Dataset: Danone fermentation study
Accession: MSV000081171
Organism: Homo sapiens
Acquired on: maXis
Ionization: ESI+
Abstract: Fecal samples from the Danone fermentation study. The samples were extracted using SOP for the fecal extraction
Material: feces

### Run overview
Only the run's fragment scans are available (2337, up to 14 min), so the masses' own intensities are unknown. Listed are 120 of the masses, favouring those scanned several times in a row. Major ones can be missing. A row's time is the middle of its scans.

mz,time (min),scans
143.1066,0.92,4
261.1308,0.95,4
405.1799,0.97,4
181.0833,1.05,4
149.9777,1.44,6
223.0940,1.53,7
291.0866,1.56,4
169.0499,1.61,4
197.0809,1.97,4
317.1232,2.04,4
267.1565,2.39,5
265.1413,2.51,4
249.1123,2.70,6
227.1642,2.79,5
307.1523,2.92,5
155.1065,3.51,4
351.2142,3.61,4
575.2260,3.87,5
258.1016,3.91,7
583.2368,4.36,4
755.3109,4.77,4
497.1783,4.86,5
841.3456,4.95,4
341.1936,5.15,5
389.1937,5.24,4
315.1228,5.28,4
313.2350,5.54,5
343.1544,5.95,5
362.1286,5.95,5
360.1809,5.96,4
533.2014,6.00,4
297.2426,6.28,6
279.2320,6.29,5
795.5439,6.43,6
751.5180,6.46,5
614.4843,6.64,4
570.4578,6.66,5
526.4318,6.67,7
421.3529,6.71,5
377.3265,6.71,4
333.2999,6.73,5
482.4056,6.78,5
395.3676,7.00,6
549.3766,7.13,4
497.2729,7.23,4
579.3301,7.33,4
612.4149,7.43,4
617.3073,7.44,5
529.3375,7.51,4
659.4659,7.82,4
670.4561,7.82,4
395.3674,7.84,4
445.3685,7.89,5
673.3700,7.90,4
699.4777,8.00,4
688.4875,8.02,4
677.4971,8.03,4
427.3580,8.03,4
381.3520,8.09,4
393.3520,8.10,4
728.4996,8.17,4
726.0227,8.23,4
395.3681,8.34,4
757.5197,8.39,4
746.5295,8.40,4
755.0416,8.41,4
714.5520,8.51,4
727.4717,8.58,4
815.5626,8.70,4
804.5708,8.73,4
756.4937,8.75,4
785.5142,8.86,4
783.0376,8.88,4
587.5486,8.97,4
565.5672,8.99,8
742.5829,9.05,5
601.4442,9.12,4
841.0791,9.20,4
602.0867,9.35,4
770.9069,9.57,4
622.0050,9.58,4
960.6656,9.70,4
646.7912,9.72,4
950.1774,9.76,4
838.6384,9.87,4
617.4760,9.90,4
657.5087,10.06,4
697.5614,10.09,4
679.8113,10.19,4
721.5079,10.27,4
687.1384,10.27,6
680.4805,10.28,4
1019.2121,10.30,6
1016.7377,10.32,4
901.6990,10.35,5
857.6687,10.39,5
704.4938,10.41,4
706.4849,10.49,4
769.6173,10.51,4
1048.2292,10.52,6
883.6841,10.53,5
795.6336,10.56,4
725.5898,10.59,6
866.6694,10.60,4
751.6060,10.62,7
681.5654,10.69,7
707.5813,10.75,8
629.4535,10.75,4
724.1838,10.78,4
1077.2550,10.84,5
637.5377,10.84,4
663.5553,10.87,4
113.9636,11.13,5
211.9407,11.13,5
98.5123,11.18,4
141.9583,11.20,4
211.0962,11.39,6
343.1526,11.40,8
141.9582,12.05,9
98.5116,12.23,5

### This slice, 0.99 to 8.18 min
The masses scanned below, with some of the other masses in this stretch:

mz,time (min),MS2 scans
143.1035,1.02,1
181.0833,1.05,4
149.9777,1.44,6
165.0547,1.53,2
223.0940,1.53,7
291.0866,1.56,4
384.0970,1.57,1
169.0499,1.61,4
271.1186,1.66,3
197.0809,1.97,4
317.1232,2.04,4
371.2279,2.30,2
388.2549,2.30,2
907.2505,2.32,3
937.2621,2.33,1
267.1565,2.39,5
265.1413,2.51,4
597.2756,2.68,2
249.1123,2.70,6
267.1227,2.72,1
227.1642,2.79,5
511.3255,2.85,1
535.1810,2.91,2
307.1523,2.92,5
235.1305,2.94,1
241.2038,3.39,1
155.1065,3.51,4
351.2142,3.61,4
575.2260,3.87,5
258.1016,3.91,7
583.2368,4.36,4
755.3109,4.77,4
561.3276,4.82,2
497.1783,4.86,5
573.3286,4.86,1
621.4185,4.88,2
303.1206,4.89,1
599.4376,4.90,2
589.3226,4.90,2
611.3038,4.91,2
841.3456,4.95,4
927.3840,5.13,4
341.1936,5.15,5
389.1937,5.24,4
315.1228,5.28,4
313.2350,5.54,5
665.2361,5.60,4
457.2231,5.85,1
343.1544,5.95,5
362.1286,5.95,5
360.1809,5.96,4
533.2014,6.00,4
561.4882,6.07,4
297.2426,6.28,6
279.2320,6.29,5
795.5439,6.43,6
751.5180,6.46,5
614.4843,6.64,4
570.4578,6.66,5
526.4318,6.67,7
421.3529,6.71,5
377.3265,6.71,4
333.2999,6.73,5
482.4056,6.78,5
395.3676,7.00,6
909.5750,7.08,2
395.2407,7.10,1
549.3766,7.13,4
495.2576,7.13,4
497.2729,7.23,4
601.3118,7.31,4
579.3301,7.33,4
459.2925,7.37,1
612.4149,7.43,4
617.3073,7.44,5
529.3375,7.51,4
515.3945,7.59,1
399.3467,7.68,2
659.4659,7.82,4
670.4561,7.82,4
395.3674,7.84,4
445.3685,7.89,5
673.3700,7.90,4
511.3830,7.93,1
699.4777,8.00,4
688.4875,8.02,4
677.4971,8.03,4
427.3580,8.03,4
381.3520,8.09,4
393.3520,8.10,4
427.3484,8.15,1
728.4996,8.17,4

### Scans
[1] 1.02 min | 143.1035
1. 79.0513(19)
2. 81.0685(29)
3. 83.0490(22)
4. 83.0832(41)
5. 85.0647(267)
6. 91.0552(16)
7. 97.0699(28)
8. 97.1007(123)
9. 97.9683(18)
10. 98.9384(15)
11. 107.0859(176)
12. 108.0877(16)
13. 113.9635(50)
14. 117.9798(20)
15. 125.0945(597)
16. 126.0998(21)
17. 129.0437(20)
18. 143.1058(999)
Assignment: No confident formula. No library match.

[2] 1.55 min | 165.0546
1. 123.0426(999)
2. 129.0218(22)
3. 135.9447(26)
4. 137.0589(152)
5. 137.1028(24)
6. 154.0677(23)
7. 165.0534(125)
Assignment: The ion is C9H9O3+. This scan alone may not settle the call.

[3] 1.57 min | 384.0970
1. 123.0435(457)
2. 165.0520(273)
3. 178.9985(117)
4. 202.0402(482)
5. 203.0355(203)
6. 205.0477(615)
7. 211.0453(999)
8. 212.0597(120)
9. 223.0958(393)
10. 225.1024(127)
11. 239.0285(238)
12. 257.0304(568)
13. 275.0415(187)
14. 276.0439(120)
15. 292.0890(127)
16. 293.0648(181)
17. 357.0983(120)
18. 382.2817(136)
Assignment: No confident formula. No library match.

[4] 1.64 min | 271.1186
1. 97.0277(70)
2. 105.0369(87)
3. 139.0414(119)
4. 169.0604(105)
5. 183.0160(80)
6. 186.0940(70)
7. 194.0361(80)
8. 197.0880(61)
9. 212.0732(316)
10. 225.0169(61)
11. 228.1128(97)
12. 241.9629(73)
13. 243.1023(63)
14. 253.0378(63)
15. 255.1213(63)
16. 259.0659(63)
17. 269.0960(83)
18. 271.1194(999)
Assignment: Losses from the precursor: HNCO to 228.1128. No confident formula. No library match.

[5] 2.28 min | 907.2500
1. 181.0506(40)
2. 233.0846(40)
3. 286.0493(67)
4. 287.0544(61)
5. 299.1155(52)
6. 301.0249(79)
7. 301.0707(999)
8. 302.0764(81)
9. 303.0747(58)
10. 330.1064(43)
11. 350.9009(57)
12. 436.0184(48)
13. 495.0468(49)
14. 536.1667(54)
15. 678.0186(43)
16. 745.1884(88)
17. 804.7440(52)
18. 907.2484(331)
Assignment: Ion C41H47O23+, likely [M]+ of C41H47O23; structure open. (p = 0.80). Class: Flavonoids. This scan alone may not settle the call.
Fragment ions: 907.2484 = C41H47O23+ (precursor) | 301.0707 = C16H13O6+ | 287.0544 = C15H11O6+
Ranked candidates for C41H47O23 [M]+: Peonidin 3-p-hydroxybenzoyl sophoroside-5-glucoside, COc1cc(-c2[o+]c3cc(O)cc(OC4OC(CO)C(O)C(O)C4O)c3cc2OC2OC(COC(=O)c3ccc(O)cc3)C(O)C(O)C2OC2OC(CO)C(O)C(O)C2O)ccc1O (0.16) | other (0.84)

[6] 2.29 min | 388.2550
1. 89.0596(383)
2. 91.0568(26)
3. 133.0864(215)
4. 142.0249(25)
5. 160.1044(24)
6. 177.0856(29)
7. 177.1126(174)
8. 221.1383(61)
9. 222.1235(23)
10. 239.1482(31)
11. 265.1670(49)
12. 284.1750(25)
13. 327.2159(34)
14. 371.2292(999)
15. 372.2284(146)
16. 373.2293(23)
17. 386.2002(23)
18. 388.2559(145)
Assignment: Likely Octaethylene glycol, OCCOCCOCCOCCOCCOCCOCCOCCO (C16H34O9, [M+NH4]+). (p = 0.87). Class: Organooxygen compounds.
Fragment ions: 388.2559 = C16H38NO9+ (precursor) | 371.2292 = C16H35O9+ (loss of NH3) | 177.1126 = C8H17O4+ | 133.0864 = C6H13O3+ | 89.0596 = C4H9O2+
Ranked candidates for C16H34O9 [M+NH4]+: Octaethylene glycol, OCCOCCOCCOCCOCCOCCOCCOCCO (0.87) | other (0.13)

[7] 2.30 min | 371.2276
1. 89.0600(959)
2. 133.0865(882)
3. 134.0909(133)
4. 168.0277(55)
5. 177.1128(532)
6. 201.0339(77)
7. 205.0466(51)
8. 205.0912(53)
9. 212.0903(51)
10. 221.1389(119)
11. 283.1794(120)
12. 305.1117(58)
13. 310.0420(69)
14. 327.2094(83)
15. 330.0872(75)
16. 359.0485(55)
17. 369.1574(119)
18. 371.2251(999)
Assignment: Appears at about the same time as scan 6, and together they fit one molecule, C16H34O9, as [M+NH4]+ there and [M+H]+ here. That would make the ion C16H35O9+.
Fragment ions: 371.2251 = C16H35O9+ (precursor) | 221.1389 = C10H21O5+ | 177.1128 = C8H17O4+ | 133.0865 = C6H13O3+ | 89.0600 = C4H9O2+

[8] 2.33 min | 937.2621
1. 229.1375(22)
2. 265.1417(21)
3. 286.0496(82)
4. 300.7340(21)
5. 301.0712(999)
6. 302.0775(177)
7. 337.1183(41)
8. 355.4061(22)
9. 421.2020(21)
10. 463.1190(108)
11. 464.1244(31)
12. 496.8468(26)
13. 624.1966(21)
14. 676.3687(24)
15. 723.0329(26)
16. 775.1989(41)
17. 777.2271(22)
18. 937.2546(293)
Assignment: Tentative composition C42H49O24+. (p = 0.78).
Fragment ions: 937.2546 = C42H49O24+ (precursor) | 463.1190 = C29H19O6+ | 301.0712 = C16H13O6+

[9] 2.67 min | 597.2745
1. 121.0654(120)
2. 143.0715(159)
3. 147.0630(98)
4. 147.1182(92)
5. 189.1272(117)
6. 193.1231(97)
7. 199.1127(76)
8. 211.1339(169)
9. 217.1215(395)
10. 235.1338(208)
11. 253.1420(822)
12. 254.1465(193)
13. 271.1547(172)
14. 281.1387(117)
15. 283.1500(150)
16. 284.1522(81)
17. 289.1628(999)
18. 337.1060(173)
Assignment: Ion C26H45O15+, likely [M+H]+ of C26H44O15; structure open. (p = 0.91).
Fragment ions: 289.1628 = C14H25O6+ | 281.1387 = C15H21O5+ | 271.1547 = C14H23O5+ | 253.1420 = C14H21O4+ | 235.1338 = C14H19O3+ | 217.1215 = C14H17O2+ | 193.1231 = C12H17O2+ | 189.1272 = C13H17O+ | 121.0654 = C8H9O+

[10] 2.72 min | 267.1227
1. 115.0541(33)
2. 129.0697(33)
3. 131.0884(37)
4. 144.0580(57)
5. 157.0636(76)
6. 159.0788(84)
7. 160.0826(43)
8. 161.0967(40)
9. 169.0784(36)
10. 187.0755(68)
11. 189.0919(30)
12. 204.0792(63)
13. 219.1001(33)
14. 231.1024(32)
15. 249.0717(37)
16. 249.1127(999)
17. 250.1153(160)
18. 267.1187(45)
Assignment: Ion C14H19O5+, likely [M+H]+ of C14H18O5; structure open. (p = 0.91).
Fragment ions: 249.1127 = C14H17O4+ (loss of H2O) | 187.0755 = C12H11O2+ | 161.0967 = C11H13O+ | 157.0636 = C11H9O+

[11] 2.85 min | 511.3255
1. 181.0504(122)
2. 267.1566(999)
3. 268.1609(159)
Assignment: The ion is C26H48NaO8+. (p = 0.98).
Fragment ions: 267.1566 = C13H24NaO4+

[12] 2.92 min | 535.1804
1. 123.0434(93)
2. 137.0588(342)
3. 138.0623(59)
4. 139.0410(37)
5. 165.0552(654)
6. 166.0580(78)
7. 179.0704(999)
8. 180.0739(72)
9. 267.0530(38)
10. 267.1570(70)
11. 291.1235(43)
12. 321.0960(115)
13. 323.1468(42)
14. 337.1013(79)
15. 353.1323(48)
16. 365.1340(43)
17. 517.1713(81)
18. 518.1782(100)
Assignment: Ion C26H31O12+, likely [M+H]+ of C26H30O12; structure open. (p = 0.90).
Fragment ions: 517.1713 = C26H29O11+ (loss of H2O) | 323.1468 = C17H23O6+ | 321.0960 = C16H17O7+ | 291.1235 = C16H19O5+ | 179.0704 = C10H11O3+ | 165.0552 = C9H9O3+ | 137.0588 = C8H9O2+ | 123.0434 = C7H7O2+

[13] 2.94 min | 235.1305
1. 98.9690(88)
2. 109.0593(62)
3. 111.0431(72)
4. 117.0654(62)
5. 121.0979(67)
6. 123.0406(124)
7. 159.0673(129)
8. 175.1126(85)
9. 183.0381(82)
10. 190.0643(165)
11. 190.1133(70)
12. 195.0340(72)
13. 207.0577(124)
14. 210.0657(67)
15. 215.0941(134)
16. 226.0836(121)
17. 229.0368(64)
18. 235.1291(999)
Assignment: No confident formula. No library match.

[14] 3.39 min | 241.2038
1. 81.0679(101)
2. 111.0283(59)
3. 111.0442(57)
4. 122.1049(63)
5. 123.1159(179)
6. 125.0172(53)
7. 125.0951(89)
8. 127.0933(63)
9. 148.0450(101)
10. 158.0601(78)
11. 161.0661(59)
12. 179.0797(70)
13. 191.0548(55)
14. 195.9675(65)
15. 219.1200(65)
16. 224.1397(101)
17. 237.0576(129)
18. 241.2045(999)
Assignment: No confident formula. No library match.

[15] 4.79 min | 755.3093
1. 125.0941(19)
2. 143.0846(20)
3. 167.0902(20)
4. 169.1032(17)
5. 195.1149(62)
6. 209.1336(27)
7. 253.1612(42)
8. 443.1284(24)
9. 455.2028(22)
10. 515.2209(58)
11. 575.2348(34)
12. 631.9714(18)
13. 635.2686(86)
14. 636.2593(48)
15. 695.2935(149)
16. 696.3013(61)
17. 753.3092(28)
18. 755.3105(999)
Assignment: Tentative composition C34H52NaO17+. (p = 0.63).
Fragment ions: 755.3105 = C34H52NaO17+ (precursor) | 696.3013 = C34H48O15+• | 695.2935 = C34H47O15+ | 575.2348 = C26H39O14+ | 455.2028 = C24H32NaO7+ | 443.1284 = C21H24NaO9+ | 167.0902 = C6H15O5+ | 143.0846 = C11H11+ | 125.0941 = C6H14NaO+

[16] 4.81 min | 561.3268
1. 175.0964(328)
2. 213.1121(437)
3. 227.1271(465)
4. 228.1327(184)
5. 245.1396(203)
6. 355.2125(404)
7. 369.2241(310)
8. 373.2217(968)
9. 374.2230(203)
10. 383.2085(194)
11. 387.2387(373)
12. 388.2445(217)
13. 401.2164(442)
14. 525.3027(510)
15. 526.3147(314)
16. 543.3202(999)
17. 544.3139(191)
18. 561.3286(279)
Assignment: The ion is C28H49O11+. (p = 0.93).
Fragment ions: 561.3286 = C28H49O11+ (precursor) | 526.3147 = C28H46O9+• | 525.3027 = C28H45O9+ (loss of 2 H2O) | 401.2164 = C20H33O8+ | 387.2387 = C20H35O7+ | 373.2217 = C19H33O7+ | 355.2125 = C19H31O6+ | 227.1271 = C12H19O4+ | 213.1121 = C11H17O4+ | 175.0964 = C8H15O4+

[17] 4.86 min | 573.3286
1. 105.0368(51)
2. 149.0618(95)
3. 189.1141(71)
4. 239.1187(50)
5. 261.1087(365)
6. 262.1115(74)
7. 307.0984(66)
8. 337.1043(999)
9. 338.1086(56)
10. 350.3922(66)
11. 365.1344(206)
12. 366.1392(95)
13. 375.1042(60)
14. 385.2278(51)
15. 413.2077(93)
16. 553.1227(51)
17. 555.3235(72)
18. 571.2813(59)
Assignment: Tentative composition C30H45N4O7+. (p = 0.58).
Fragment ions: 413.2077 = C23H29N2O5+ | 365.1344 = C17H21N2O7+ | 337.1043 = C15H17N2O7+ | 307.0984 = C20H11N4+ | 261.1087 = C10H17N2O6+ | 239.1187 = C15H15N2O+ | 189.1141 = C10H13N4+

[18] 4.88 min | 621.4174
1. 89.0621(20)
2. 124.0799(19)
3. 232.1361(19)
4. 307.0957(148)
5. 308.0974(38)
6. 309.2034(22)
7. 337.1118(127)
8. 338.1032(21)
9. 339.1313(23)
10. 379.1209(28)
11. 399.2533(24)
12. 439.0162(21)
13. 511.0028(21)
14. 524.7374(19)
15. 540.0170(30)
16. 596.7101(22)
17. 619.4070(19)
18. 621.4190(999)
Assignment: The ion is C30H62NaO11+. This ion alone may not settle the call.

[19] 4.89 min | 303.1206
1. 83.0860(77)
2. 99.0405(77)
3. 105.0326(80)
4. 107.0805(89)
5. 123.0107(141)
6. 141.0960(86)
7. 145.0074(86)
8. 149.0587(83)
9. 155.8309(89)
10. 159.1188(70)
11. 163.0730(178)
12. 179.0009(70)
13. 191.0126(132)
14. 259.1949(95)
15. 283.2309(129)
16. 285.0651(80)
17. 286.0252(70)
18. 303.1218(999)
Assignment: Tentative composition C15H20NaO5+.

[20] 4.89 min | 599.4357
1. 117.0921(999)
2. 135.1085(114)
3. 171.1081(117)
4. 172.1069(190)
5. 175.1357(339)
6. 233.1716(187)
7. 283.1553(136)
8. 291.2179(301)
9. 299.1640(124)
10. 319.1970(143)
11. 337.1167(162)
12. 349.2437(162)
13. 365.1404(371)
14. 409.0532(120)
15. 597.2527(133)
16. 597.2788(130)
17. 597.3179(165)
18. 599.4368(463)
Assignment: The ion is C30H63O11+. This scan alone may not settle the call. Some main peaks are unassigned, so the spectrum may be mixed.

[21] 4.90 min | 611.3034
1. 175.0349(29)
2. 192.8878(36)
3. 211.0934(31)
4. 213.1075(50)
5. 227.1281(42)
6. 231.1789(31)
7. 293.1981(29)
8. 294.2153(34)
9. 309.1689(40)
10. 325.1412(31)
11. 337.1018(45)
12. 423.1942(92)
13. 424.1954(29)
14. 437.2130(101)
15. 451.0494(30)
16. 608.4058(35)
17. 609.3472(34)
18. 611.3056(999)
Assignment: The ion is C29H48NaO12+. This scan alone may not settle the call.

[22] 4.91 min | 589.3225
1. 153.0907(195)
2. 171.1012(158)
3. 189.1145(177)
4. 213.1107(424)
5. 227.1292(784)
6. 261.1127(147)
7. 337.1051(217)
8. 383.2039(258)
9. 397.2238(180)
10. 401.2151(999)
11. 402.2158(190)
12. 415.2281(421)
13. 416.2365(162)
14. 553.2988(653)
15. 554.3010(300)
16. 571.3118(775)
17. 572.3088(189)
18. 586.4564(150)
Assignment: Tentative composition C29H49O12+.
Fragment ions: 571.3118 = C29H47O11+ (loss of H2O) | 553.2988 = C29H45O10+ (loss of 2 H2O) | 401.2151 = C20H33O8+ | 397.2238 = C21H33O7+ | 383.2039 = C20H31O7+ | 261.1127 = C15H17O4+ | 213.1107 = C11H17O4+ | 171.1012 = C9H15O3+ | 153.0907 = C9H13O2+

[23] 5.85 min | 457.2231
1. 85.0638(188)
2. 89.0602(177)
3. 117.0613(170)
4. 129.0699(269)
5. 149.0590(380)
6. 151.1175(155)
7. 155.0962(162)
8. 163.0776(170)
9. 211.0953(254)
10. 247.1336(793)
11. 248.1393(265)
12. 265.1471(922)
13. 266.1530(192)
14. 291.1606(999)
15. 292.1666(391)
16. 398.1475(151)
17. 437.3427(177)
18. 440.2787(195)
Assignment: Tentative composition C26H33O7+. This scan alone may not settle the call.

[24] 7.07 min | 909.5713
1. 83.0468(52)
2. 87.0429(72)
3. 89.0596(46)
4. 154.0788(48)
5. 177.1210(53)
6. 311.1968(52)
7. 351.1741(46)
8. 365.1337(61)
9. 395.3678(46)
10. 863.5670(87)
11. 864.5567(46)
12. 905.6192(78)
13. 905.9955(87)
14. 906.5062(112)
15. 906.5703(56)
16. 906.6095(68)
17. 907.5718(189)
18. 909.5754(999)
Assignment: Losses from the precursor: CH2O2 to 863.5670. By mass alone: 89.0596 C4H9O2+. Possible markers: 89.0596 (polyethylene glycol unit). No confident formula. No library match.

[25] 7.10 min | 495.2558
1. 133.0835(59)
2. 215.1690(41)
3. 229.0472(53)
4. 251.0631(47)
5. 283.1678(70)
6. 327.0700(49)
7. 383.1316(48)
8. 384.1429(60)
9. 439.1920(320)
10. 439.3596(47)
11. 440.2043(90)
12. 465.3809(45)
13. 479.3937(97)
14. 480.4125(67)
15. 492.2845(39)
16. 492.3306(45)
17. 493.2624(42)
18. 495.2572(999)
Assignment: Losses from the precursor: C4H8 to 439.1920. No confident formula. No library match.

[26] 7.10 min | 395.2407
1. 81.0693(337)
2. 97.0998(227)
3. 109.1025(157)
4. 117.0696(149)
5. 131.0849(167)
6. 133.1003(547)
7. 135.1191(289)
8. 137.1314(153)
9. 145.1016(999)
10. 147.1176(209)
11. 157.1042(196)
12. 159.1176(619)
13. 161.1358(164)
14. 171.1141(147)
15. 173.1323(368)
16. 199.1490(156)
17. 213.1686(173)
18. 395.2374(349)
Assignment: Tentative composition C22H35O6+. This scan alone may not settle the call. (p = 0.78).
Fragment ions: 199.1490 = C15H19+ | 173.1323 = C13H17+ | 147.1176 = C11H15+ | 145.1016 = C11H13+ | 137.1314 = C10H17+ | 133.1003 = C10H13+ | 131.0849 = C10H11+ | 117.0696 = C9H9+ | 81.0693 = C6H9+

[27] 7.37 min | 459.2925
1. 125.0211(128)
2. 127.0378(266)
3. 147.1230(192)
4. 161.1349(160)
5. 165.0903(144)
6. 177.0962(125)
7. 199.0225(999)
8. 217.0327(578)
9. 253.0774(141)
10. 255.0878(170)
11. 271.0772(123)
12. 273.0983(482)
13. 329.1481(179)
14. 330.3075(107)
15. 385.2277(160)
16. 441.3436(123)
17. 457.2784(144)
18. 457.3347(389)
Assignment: Tentative composition C24H43O8+. This scan alone may not settle the call.

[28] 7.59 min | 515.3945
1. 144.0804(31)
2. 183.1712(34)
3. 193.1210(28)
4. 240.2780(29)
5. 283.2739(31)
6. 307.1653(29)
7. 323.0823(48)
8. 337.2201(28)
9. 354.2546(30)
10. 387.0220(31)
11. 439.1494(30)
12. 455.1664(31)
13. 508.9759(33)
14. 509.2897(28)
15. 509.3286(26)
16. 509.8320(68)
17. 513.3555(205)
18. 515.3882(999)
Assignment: By mass alone: 144.0804 C10H10N+. No confident formula. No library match.

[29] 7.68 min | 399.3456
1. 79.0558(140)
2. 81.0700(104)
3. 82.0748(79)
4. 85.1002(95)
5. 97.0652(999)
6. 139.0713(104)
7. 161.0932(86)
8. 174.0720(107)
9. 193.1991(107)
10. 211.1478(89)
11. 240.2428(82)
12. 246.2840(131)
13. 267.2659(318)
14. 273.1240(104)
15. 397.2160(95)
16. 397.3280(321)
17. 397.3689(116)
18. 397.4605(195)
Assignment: Tentative composition C24H47O4+.

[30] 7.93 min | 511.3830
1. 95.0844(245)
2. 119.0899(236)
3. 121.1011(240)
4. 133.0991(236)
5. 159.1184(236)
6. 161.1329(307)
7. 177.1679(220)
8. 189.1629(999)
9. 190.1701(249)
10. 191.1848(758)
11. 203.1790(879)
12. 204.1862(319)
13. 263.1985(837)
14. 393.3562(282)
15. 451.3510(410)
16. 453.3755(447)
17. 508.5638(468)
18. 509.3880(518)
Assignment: Tentative composition C30H55O4S+. This scan alone may not settle the call.

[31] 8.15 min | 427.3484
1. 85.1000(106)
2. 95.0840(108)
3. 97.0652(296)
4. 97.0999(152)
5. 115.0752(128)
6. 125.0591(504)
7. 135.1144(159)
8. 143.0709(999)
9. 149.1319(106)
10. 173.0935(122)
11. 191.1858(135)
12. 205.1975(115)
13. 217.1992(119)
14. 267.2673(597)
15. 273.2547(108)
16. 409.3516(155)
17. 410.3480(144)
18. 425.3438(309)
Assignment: By mass alone: 149.1319 C11H17+, 143.0709 C7H11O3+, 97.0652 C6H9O+. No confident formula. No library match.

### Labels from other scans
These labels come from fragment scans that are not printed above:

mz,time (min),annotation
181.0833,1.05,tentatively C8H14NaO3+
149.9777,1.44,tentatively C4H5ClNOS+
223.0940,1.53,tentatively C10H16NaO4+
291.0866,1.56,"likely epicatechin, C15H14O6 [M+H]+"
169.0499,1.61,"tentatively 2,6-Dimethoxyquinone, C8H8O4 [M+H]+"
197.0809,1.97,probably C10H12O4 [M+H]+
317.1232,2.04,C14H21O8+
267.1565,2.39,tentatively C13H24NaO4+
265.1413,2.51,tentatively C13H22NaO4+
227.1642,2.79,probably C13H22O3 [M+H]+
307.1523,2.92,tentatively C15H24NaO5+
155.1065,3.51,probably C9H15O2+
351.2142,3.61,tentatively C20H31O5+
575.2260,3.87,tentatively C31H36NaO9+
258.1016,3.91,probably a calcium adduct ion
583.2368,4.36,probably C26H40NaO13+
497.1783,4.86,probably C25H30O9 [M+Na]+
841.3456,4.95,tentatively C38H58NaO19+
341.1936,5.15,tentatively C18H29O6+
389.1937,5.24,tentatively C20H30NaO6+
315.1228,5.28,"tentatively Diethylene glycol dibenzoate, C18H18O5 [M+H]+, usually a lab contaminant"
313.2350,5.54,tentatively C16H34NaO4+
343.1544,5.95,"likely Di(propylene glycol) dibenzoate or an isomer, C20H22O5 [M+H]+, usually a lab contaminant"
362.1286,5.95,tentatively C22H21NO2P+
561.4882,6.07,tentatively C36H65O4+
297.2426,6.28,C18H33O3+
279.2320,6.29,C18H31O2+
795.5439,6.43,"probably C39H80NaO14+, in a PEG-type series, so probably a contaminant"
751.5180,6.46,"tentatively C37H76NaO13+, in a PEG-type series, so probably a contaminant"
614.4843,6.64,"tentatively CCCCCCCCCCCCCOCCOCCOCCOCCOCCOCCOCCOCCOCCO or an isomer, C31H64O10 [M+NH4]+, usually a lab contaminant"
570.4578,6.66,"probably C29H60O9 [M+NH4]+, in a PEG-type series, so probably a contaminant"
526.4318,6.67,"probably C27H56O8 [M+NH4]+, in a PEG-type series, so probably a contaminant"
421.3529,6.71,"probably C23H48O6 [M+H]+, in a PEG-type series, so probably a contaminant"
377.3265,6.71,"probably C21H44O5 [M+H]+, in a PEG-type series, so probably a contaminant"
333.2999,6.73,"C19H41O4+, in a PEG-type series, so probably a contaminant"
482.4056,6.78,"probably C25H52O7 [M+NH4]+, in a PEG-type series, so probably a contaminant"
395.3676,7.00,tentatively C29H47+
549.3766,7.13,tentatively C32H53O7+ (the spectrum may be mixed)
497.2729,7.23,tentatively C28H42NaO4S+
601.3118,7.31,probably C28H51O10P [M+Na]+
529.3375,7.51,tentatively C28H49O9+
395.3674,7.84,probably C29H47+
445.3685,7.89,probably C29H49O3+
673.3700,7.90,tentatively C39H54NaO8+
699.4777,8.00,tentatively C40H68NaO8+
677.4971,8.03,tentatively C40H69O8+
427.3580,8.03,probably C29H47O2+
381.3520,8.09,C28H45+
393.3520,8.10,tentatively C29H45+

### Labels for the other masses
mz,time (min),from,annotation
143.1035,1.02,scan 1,unknown
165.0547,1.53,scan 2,probably C9H9O3+
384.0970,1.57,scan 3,unknown
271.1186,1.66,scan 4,unknown
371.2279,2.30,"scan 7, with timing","probably [M+H]+ of the molecule that gives 388.2549 (likely Octaethylene glycol), usually a lab contaminant"
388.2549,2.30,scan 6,"likely Octaethylene glycol, C16H34O9 [M+NH4]+, usually a lab contaminant"
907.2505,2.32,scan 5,probably C41H47O23 [M]+
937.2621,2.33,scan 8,tentatively C42H49O24+
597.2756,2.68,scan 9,probably C26H44O15 [M+H]+
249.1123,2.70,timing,probably [M+H-H2O]+ of the molecule that gives 267.1227 (C14H18O5)
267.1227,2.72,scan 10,probably C14H18O5 [M+H]+
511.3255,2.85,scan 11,C26H48NaO8+
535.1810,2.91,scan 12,probably C26H30O12 [M+H]+
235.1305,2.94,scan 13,unknown
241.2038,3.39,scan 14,unknown
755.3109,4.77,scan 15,tentatively C34H52NaO17+
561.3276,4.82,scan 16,C28H49O11+
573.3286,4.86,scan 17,tentatively C30H45N4O7+
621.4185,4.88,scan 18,probably C30H62NaO11+
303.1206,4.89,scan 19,tentatively C15H20NaO5+
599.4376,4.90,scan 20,probably C30H63O11+ (the spectrum may be mixed)
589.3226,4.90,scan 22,tentatively C29H49O12+
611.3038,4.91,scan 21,probably C29H48NaO12+
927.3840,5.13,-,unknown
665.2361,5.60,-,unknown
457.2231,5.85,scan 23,tentatively C26H33O7+
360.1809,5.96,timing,"probably [M+NH4]+ of the molecule that gives 343.1544 (likely Di(propylene glycol) dibenzoate or an isomer), usually a lab contaminant"
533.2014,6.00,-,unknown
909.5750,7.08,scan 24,unknown
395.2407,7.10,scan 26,tentatively C22H35O6+
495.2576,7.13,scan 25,unknown
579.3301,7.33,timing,probably [M+H]+ of the molecule that gives 601.3118 (C28H51O10P)
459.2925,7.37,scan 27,tentatively C24H43O8+
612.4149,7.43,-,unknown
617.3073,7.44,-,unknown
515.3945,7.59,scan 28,unknown
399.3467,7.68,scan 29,tentatively C24H47O4+
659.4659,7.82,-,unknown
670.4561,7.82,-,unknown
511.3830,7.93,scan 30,tentatively C30H55O4S+
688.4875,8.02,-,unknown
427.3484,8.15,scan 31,unknown
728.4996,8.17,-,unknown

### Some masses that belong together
- At 2.30 min, 2 masses probably come from one molecule, likely Octaethylene glycol (C16H34O9), usually a lab contaminant: 388.2549 [M+NH4]+ and 371.2279 [M+H]+.
- At 2.72 min, 2 masses probably come from one molecule, C14H18O5: 267.1227 [M+H]+ and 249.1123 [M+H-H2O]+.
- At 5.95 min, 2 masses probably come from one molecule, likely Di(propylene glycol) dibenzoate or an isomer (C20H22O5), usually a lab contaminant: 343.1544 [M+H]+ and 360.1809 [M+NH4]+.
- At 7.31 min, 2 masses probably come from one molecule, C28H51O10P: 601.3118 [M+Na]+ and 579.3301 [M+H]+.